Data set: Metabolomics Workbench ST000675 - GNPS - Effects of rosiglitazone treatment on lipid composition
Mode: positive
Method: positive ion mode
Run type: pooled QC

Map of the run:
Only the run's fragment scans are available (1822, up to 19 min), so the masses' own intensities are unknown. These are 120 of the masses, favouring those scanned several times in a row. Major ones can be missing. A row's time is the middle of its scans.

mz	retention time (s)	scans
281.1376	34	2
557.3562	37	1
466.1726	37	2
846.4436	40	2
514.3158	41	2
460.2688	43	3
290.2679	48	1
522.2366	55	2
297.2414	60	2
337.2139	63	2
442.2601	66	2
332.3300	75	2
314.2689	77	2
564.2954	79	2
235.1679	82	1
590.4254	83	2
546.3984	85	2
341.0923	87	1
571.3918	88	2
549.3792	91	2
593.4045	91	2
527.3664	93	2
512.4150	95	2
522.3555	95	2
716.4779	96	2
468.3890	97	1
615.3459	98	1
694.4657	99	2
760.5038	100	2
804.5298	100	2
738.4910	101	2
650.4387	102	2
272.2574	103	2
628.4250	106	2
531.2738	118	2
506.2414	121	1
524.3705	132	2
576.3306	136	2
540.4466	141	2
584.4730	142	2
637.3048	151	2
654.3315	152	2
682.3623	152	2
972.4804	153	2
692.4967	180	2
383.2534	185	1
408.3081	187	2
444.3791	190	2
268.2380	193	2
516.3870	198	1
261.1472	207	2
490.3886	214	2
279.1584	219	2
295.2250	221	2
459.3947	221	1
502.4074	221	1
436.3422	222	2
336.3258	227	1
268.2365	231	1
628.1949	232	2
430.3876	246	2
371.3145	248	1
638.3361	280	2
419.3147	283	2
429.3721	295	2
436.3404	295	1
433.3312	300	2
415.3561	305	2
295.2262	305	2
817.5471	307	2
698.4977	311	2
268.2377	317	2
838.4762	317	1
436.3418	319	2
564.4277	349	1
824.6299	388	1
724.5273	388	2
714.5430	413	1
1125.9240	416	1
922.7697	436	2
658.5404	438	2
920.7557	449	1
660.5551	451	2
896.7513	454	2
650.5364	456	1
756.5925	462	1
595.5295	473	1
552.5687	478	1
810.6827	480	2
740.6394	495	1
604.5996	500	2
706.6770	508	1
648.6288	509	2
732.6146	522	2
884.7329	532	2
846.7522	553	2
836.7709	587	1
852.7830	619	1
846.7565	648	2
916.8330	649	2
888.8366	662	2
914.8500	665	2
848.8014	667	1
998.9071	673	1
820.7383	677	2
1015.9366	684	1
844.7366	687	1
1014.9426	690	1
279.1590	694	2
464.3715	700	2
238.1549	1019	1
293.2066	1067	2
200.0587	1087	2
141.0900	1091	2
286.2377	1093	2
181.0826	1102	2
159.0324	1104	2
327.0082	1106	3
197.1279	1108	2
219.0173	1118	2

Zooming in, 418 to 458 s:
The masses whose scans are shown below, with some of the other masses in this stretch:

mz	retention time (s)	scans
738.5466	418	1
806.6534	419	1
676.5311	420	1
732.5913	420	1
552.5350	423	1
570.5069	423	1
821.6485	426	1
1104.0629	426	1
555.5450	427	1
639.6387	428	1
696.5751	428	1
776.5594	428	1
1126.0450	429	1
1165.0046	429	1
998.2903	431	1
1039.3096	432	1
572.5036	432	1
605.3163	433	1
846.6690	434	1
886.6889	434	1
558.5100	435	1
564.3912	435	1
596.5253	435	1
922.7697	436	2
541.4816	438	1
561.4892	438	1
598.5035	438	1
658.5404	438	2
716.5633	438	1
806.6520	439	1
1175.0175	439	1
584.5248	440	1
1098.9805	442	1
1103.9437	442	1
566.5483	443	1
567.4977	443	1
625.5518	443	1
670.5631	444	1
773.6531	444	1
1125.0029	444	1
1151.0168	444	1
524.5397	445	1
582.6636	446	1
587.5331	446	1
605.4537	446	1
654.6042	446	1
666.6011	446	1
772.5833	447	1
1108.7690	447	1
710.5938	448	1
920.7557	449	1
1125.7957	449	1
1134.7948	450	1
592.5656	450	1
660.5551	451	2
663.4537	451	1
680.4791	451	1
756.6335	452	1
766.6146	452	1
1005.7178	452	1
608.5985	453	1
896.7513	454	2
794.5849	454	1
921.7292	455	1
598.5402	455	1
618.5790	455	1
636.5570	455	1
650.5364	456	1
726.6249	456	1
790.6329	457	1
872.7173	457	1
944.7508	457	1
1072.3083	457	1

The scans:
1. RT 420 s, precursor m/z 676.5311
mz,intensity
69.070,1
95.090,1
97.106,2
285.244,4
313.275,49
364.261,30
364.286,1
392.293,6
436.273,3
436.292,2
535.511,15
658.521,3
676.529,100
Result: A weak lead: PE O-32:1, C37H74NO7P, [M+H]+.

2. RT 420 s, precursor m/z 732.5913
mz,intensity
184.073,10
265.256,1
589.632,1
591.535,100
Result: Ion C41H83NO7P+, likely [M+H]+ of C41H82NO7P; structure open.

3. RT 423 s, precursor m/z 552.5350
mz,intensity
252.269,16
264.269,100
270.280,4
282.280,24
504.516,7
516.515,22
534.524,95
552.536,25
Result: Fragments are those of a ceramide. Mass fits Cer 18:1;O2/17:0, C35H69NO3, as [M+H]+.

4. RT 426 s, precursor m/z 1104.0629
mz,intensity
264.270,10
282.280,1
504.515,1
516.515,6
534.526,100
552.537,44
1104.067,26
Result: Appears at about the same time as scan 3, and together they fit one molecule, C35H69NO3, as [M+H]+ there and [2M+H]+ here. That would make the ion C70H139N2O6+.

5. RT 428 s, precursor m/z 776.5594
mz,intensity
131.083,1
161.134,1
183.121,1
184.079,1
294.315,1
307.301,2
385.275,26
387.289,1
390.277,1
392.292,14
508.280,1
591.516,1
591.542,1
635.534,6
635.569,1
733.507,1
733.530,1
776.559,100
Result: A weak lead: PE O-40:7, C45H78NO7P, [M+H]+.

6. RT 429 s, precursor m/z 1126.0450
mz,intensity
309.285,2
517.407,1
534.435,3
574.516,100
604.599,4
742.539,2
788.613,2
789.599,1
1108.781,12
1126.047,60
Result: Best ion formula, uncertain: C70H138N2NaO6+. This ion alone may not settle the call. Much of the strong signal is not assigned to this ion.

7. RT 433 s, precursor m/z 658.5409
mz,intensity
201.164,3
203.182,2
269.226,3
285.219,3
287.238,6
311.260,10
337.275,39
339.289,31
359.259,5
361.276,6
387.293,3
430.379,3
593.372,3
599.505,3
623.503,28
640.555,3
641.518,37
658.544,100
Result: Fragments are those of a diacylglycerol. Mass fits DG 38:6, C41H68O5, as [M+NH4]+. Sum composition; the individual chains are not resolved.

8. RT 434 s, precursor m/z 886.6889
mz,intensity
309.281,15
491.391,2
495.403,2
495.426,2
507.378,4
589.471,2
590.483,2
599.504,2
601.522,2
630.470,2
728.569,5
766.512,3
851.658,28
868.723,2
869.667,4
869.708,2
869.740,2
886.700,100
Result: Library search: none. No formula scored well. Mass differences fit NH3 to 869.667, H2O + NH3 to 851.658.

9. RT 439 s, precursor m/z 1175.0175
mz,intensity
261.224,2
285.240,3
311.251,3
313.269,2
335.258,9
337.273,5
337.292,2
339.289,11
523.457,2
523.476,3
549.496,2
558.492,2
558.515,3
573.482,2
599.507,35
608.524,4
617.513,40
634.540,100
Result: Ion formula C72H136NO10+; adduct and structure open. This ion alone may not settle the call. Much of the strong signal is not assigned to this ion.

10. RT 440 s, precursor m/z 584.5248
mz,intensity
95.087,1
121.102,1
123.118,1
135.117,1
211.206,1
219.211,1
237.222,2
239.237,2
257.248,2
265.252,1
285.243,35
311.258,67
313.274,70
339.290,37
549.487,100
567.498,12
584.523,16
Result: [M+NH4]+ of DG 32:1, C35H66O5 (rule-based lipid annotation). Sum composition; the individual chains are not resolved.

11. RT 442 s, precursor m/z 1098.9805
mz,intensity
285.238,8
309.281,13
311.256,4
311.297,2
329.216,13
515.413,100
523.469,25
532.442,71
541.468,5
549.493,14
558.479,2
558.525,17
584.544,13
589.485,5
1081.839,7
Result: Best ion formula, uncertain: C66H132NO10+. This ion alone may not settle the call.

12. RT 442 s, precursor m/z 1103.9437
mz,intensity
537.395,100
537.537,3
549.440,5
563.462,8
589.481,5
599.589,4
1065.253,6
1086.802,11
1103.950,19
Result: Ion formula C66H128NaO10+; adduct and structure open. This ion alone may not settle the call.

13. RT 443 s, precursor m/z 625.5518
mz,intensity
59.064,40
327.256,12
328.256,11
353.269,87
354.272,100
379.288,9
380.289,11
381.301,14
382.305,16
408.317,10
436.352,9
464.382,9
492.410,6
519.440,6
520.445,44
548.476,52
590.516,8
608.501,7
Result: Ion formula C37H73N2O5+; adduct and structure open. This ion alone may not settle the call.

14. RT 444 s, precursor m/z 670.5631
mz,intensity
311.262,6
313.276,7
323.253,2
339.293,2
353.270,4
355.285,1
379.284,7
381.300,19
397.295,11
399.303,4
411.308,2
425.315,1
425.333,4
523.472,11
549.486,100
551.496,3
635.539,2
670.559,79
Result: Best ion formula, uncertain: C39H76NO7+.

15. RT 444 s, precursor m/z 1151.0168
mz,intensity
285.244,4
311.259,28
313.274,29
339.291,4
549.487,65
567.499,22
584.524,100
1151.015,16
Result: Comes out with scan 10, and together they fit one molecule, C35H66O5, as [M+NH4]+ there and [2M+NH4]+ here. So this ion is probably C70H136NO10+.

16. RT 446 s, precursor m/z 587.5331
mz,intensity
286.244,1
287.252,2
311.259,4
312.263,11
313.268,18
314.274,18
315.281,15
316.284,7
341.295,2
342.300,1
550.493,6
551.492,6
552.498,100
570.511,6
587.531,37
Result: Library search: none. Tentative formulas, best first: C34H71N2O5+ 0.18. Mass differences fit H2O + NH3 to 552.498.

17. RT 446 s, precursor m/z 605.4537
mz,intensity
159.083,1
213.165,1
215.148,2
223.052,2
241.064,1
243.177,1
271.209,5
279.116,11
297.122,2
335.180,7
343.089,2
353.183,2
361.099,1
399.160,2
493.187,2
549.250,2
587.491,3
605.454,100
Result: Best ion formula, uncertain: C35H66KO5+. This ion alone may not settle the call.

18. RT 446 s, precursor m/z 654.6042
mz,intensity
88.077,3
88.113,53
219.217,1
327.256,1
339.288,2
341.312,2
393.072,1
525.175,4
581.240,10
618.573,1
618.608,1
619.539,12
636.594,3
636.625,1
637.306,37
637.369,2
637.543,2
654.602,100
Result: Best ion formula, uncertain: C40H80NO5+. This scan alone may not settle the call.

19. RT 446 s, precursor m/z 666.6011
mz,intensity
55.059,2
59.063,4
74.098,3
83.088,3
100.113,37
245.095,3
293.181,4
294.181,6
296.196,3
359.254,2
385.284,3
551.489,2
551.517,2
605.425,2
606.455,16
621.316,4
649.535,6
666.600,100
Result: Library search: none. No formula scored well. Low-mass fragments fit 100.113 C6H14N+, 74.098 C4H12N+.

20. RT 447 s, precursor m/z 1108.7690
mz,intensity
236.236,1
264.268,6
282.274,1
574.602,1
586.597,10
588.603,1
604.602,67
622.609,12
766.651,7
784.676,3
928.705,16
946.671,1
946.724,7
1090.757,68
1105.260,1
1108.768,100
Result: Ion C58H110NO18+, likely [M+H]+ of C58H109NO18; structure open. Class: Sphingolipids.
Structure candidates for C58H109NO18 [M+H]+, most likely first:
- 14% CCCCCCCCCCCCCC=CC(O)C(COC1OC(COC2OC(CO)C(OC3OC(CO)C(O)C(O)C3O)C(O)C2O)C(O)C(O)C1O)NC(=O)CCCCCCCCCCCCCCCCCCCCC
- 9% CCCCCCCCCCCCCC=CC(O)C(COC1OC(CO)C(OC2OC(CO)C(OC3OC(CO)C(O)C(O)C3O)C(O)C2O)C(O)C1O)NC(=O)CCCCCCCCCCCCCCCCCCCCC
- 5% CCCCCCCCCCCCCCCCCCCCCCCCCCCCCCCCCC=CC(O)C(COC1OC(CO)C(OC2OC(CO)C(OC3OC(CO)C(O)C(O)C3O)C(O)C2O)C(O)C1O)NC(C)=O
- 4% iGb3Cer d18:1/22:0, CCCCCCCCCCCCCC=CC(O)C(COC1OC(CO)C(OC2OC(CO)C(O)C(OC3OC(CO)C(O)C(O)C3O)C2O)C(O)C1O)NC(=O)CCCCCCCCCCCCCCCCCCCCC
- 68% something else

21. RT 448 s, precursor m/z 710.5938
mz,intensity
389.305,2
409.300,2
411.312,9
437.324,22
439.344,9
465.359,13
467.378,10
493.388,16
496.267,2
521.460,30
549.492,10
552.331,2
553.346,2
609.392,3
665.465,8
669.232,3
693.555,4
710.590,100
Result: Best ion formula, uncertain: C42H80NO7+.

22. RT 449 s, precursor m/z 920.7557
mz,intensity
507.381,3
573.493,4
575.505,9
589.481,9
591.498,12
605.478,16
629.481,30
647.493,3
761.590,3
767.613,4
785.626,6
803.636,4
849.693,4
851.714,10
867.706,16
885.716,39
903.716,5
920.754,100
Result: Best ion formula, uncertain: C55H102NO9+.

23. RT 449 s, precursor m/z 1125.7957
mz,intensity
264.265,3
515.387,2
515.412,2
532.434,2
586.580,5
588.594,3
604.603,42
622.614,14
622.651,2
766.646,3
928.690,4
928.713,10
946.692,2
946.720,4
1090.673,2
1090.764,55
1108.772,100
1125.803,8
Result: Comes out with scan 20, and the two masses fit one molecule, C58H109NO18, as [M+H]+ there and [M+NH4]+ here. That would make the ion C58H113N2O18+.
Structure candidates for C58H109NO18 [M+NH4]+, most likely first:
- 7% CCCCCCCCCCCCCC=CC(O)C(COC1OC(CO)C(OC2OC(CO)C(OC3OC(CO)C(O)C(O)C3O)C(O)C2O)C(O)C1O)NC(=O)CCCCCCCCCCCCCCCCCCCCC
- 6% iGb3Cer d18:0/22:1, CCCCCCCCC=CCCCCCCCCCCCC(=O)NC(COC1OC(CO)C(OC2OC(CO)C(O)C(OC3OC(CO)C(O)C(O)C3O)C2O)C(O)C1O)C(O)CCCCCCCCCCCCCCC
- 3% CCCCCCCCCCCCCC=CC(O)C(COC1OC(COC2OC(CO)C(OC3OC(CO)C(O)C(O)C3O)C(O)C2O)C(O)C(O)C1O)NC(=O)CCCCCCCCCCCCCCCCCCCCC
- 84% something else

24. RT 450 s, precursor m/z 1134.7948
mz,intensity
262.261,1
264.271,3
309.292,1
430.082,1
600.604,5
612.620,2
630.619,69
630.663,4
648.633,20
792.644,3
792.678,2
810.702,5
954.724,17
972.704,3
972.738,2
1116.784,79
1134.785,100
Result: Ion C60H112NO18+, likely [M+H]+ of C60H111NO18; structure open. Class: Sphingolipids.
Structure candidates for C60H111NO18 [M+H]+, most likely first:
- 13% CCCCCCCCCC=CCCC=CC(O)C(COC1OC(CO)C(OC2OC(CO)C(OC3OC(CO)C(O)C(O)C3O)C(O)C2O)C(O)C1O)NC(=O)CCCCCCCCCCCCCCCCCCCCCCC
- 9% CCCCCCCCCCCCCCCCCCCCCCCCCCCCCC=CCCC=CC(O)C(COC1OC(CO)C(OC2OC(CO)C(OC3OC(CO)C(O)C(O)C3O)C(O)C2O)C(O)C1O)NC(=O)CCC
- 5% CCCC=CCCC=CC(O)C(COC1OC(CO)C(OC2OC(CO)C(OC3OC(CO)C(O)C(O)C3O)C(O)C2O)C(O)C1O)NC(=O)CCCCCCCCCCCCCCCCCCCCCCCCCCCCC
- 4% iGb3Cer d18:1/24:1, CCCCCCCCC=CCCCCCCCCCCCCCC(=O)NC(COC1OC(CO)C(OC2OC(CO)C(O)C(OC3OC(CO)C(O)C(O)C3O)C2O)C(O)C1O)C(O)C=CCCCCCCCCCCCCC
- 4% CCCCCCCCCCCCCCCCCCCCCCCCCCCCC=CCCC=CC(O)C(COC1OC(CO)C(OC2OC(CO)C(OC3OC(CO)C(O)C(O)C3O)C(O)C2O)C(O)C1O)NC(=O)CCCC
- 65% something else

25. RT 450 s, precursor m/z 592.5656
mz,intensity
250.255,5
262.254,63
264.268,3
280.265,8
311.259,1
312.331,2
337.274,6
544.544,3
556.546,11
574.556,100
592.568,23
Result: A weak lead: Cer 38:2;O2, C38H73NO3, [M+H]+.

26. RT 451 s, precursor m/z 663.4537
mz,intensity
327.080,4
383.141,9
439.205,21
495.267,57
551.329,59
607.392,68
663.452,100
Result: Putatively Tris(2,4-di-tert-butylphenyl)phosphate (C42H63O4P, [M+H]+): c1cc(OP(=O)(Oc2ccc(C(C)(C)C)cc2C(C)(C)C)Oc2ccc(C(C)(C)C)cc2C(C)(C)C)c(C(C)(C)C)cc1C(C)(C)C. Class: Organic acids and derivatives > Organic phosphoric acids and derivatives.

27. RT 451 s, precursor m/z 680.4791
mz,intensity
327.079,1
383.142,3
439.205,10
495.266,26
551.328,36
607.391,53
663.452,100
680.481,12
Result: Comes out with scan 26, and the two masses fit one molecule, C42H63O4P, as [M+H]+ there and [M+NH4]+ here. [M+NH4]+ of C42H63O4P, probably Tris(2,4-di-tert-butylphenyl)phosphate, CC(C)(C)c1ccc(OP(=O)(Oc2ccc(C(C)(C)C)cc2C(C)(C)C)Oc2ccc(C(C)(C)C)cc2C(C)(C)C)c(C(C)(C)C)c1. Class: Organic phosphoric acids and derivatives.
Structure candidates for C42H63O4P [M+NH4]+, most likely first:
- 73% Tris(2,4-di-tert-butylphenyl)phosphate, CC(C)(C)c1ccc(OP(=O)(Oc2ccc(C(C)(C)C)cc2C(C)(C)C)Oc2ccc(C(C)(C)C)cc2C(C)(C)C)c(C(C)(C)C)c1
- 4% tris(3,5-ditert-butylphenyl) phosphate, CC(C)(C)c1cc(OP(=O)(Oc2cc(C(C)(C)C)cc(C(C)(C)C)c2)Oc2cc(C(C)(C)C)cc(C(C)(C)C)c2)cc(C(C)(C)C)c1
- 23% something else

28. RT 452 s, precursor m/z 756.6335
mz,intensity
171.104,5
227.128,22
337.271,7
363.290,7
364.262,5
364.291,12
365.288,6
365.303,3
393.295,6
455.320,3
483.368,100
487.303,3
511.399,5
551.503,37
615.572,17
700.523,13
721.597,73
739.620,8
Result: Ion C44H86NO8+, likely [M+NH4]+ of C44H82O8; structure open. Class: Glycerolipids.

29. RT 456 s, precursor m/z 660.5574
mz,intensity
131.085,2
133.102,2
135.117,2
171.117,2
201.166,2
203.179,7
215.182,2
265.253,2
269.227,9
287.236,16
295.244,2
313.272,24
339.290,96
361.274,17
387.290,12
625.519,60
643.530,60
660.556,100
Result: [M+NH4]+ of DG 38:5, C41H70O5 (rule-based lipid annotation).

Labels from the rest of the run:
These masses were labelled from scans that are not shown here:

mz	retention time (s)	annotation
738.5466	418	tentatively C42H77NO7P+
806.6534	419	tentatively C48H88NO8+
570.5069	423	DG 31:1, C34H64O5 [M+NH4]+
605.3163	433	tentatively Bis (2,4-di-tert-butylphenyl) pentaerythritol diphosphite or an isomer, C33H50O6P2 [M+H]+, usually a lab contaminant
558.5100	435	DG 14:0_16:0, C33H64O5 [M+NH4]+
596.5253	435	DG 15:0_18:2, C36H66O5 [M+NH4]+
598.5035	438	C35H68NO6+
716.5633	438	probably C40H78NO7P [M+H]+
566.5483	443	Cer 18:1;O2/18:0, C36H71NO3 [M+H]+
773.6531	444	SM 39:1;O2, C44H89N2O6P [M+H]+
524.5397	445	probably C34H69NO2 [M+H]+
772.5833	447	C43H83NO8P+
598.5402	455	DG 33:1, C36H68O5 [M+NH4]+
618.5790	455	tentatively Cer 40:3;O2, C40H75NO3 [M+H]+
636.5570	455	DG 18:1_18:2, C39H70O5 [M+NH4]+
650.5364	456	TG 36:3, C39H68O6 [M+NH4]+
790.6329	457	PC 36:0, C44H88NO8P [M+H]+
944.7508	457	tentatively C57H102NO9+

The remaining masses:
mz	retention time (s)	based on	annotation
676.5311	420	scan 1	tentatively PE O-32:1, C37H74NO7P [M+H]+
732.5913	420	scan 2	probably C41H82NO7P [M+H]+
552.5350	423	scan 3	Cer 18:1;O2/17:0, C35H69NO3 [M+H]+
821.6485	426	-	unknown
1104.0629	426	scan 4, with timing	probably [2M+H]+ of the molecule that gives 552.5350 (Cer 18:1;O2/17:0)
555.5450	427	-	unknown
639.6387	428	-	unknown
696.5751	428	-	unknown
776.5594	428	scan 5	tentatively PE O-40:7, C45H78NO7P [M+H]+
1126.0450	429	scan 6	tentatively C70H138N2NaO6+ (the spectrum may be mixed)
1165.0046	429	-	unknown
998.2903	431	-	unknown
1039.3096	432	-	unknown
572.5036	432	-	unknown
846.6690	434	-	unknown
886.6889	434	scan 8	unknown
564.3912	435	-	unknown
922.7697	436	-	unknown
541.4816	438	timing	probably [M+H]+ of the molecule that gives 558.5100 (DG 14:0_16:0)
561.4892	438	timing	probably [M+H-H2O]+ of the molecule that gives 596.5253 (DG 15:0_18:2)
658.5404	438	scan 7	DG 38:6, C41H68O5 [M+NH4]+
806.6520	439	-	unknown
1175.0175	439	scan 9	probably C72H136NO10+ (the spectrum may be mixed)
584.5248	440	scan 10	DG 32:1, C35H66O5 [M+NH4]+
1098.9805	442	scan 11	tentatively C66H132NO10+
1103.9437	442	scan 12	probably C66H128NaO10+
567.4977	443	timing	probably [M+H]+ of the molecule that gives 584.5248 (DG 32:1)
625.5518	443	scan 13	probably C37H73N2O5+
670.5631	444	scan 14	tentatively C39H76NO7+
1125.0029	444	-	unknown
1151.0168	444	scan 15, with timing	probably [2M+NH4]+ of the molecule that gives 584.5248 (DG 32:1)
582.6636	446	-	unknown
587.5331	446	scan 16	unknown
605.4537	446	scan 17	tentatively C35H66KO5+
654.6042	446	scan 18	tentatively C40H80NO5+
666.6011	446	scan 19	unknown
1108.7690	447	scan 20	probably C58H109NO18 [M+H]+
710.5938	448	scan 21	tentatively C42H80NO7+
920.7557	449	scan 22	tentatively C55H102NO9+
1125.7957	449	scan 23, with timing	probably [M+NH4]+ of the molecule that gives 1108.7690 (C58H109NO18)
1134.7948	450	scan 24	probably C60H111NO18 [M+H]+
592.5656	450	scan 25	tentatively Cer 38:2;O2, C38H73NO3 [M+H]+
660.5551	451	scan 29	DG 38:5, C41H70O5 [M+NH4]+
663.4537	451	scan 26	putatively Tris(2,4-di-tert-butylphenyl)phosphate, C42H63O4P [M+H]+, usually a lab contaminant
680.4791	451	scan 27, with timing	probably [M+NH4]+ of the molecule that gives 663.4537 (putatively Tris(2,4-di-tert-butylphenyl)phosphate), usually a lab contaminant
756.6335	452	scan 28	probably C44H82O8 [M+NH4]+
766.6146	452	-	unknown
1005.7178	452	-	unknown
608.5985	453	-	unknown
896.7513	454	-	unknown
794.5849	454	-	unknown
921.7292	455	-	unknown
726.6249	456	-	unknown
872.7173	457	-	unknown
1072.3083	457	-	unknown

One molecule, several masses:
- At 423 s, 2 masses probably come from one molecule, Cer 18:1;O2/17:0 (C35H69NO3): 552.5350 [M+H]+ and 1104.0629 [2M+H]+.
- At 435 s, 2 masses probably come from one molecule, DG 14:0_16:0 (C33H64O5): 558.5100 [M+NH4]+ and 541.4816 [M+H]+.
- At 435 s, 2 masses probably come from one molecule, DG 15:0_18:2 (C36H66O5): 596.5253 [M+NH4]+ and 561.4892 [M+H-H2O]+.
- At 440 s, 3 masses probably come from one molecule, DG 32:1 (C35H66O5): 584.5248 [M+NH4]+, 567.4977 [M+H]+ and 1151.0168 [2M+NH4]+.
- At 447 s, 2 masses probably come from one molecule, C58H109NO18: 1108.7690 [M+H]+ and 1125.7957 [M+NH4]+.
- At 451 s, 2 masses probably come from one molecule, putatively Tris(2,4-di-tert-butylphenyl)phosphate (C42H63O4P), usually a lab contaminant: 663.4537 [M+H]+ and 680.4791 [M+NH4]+.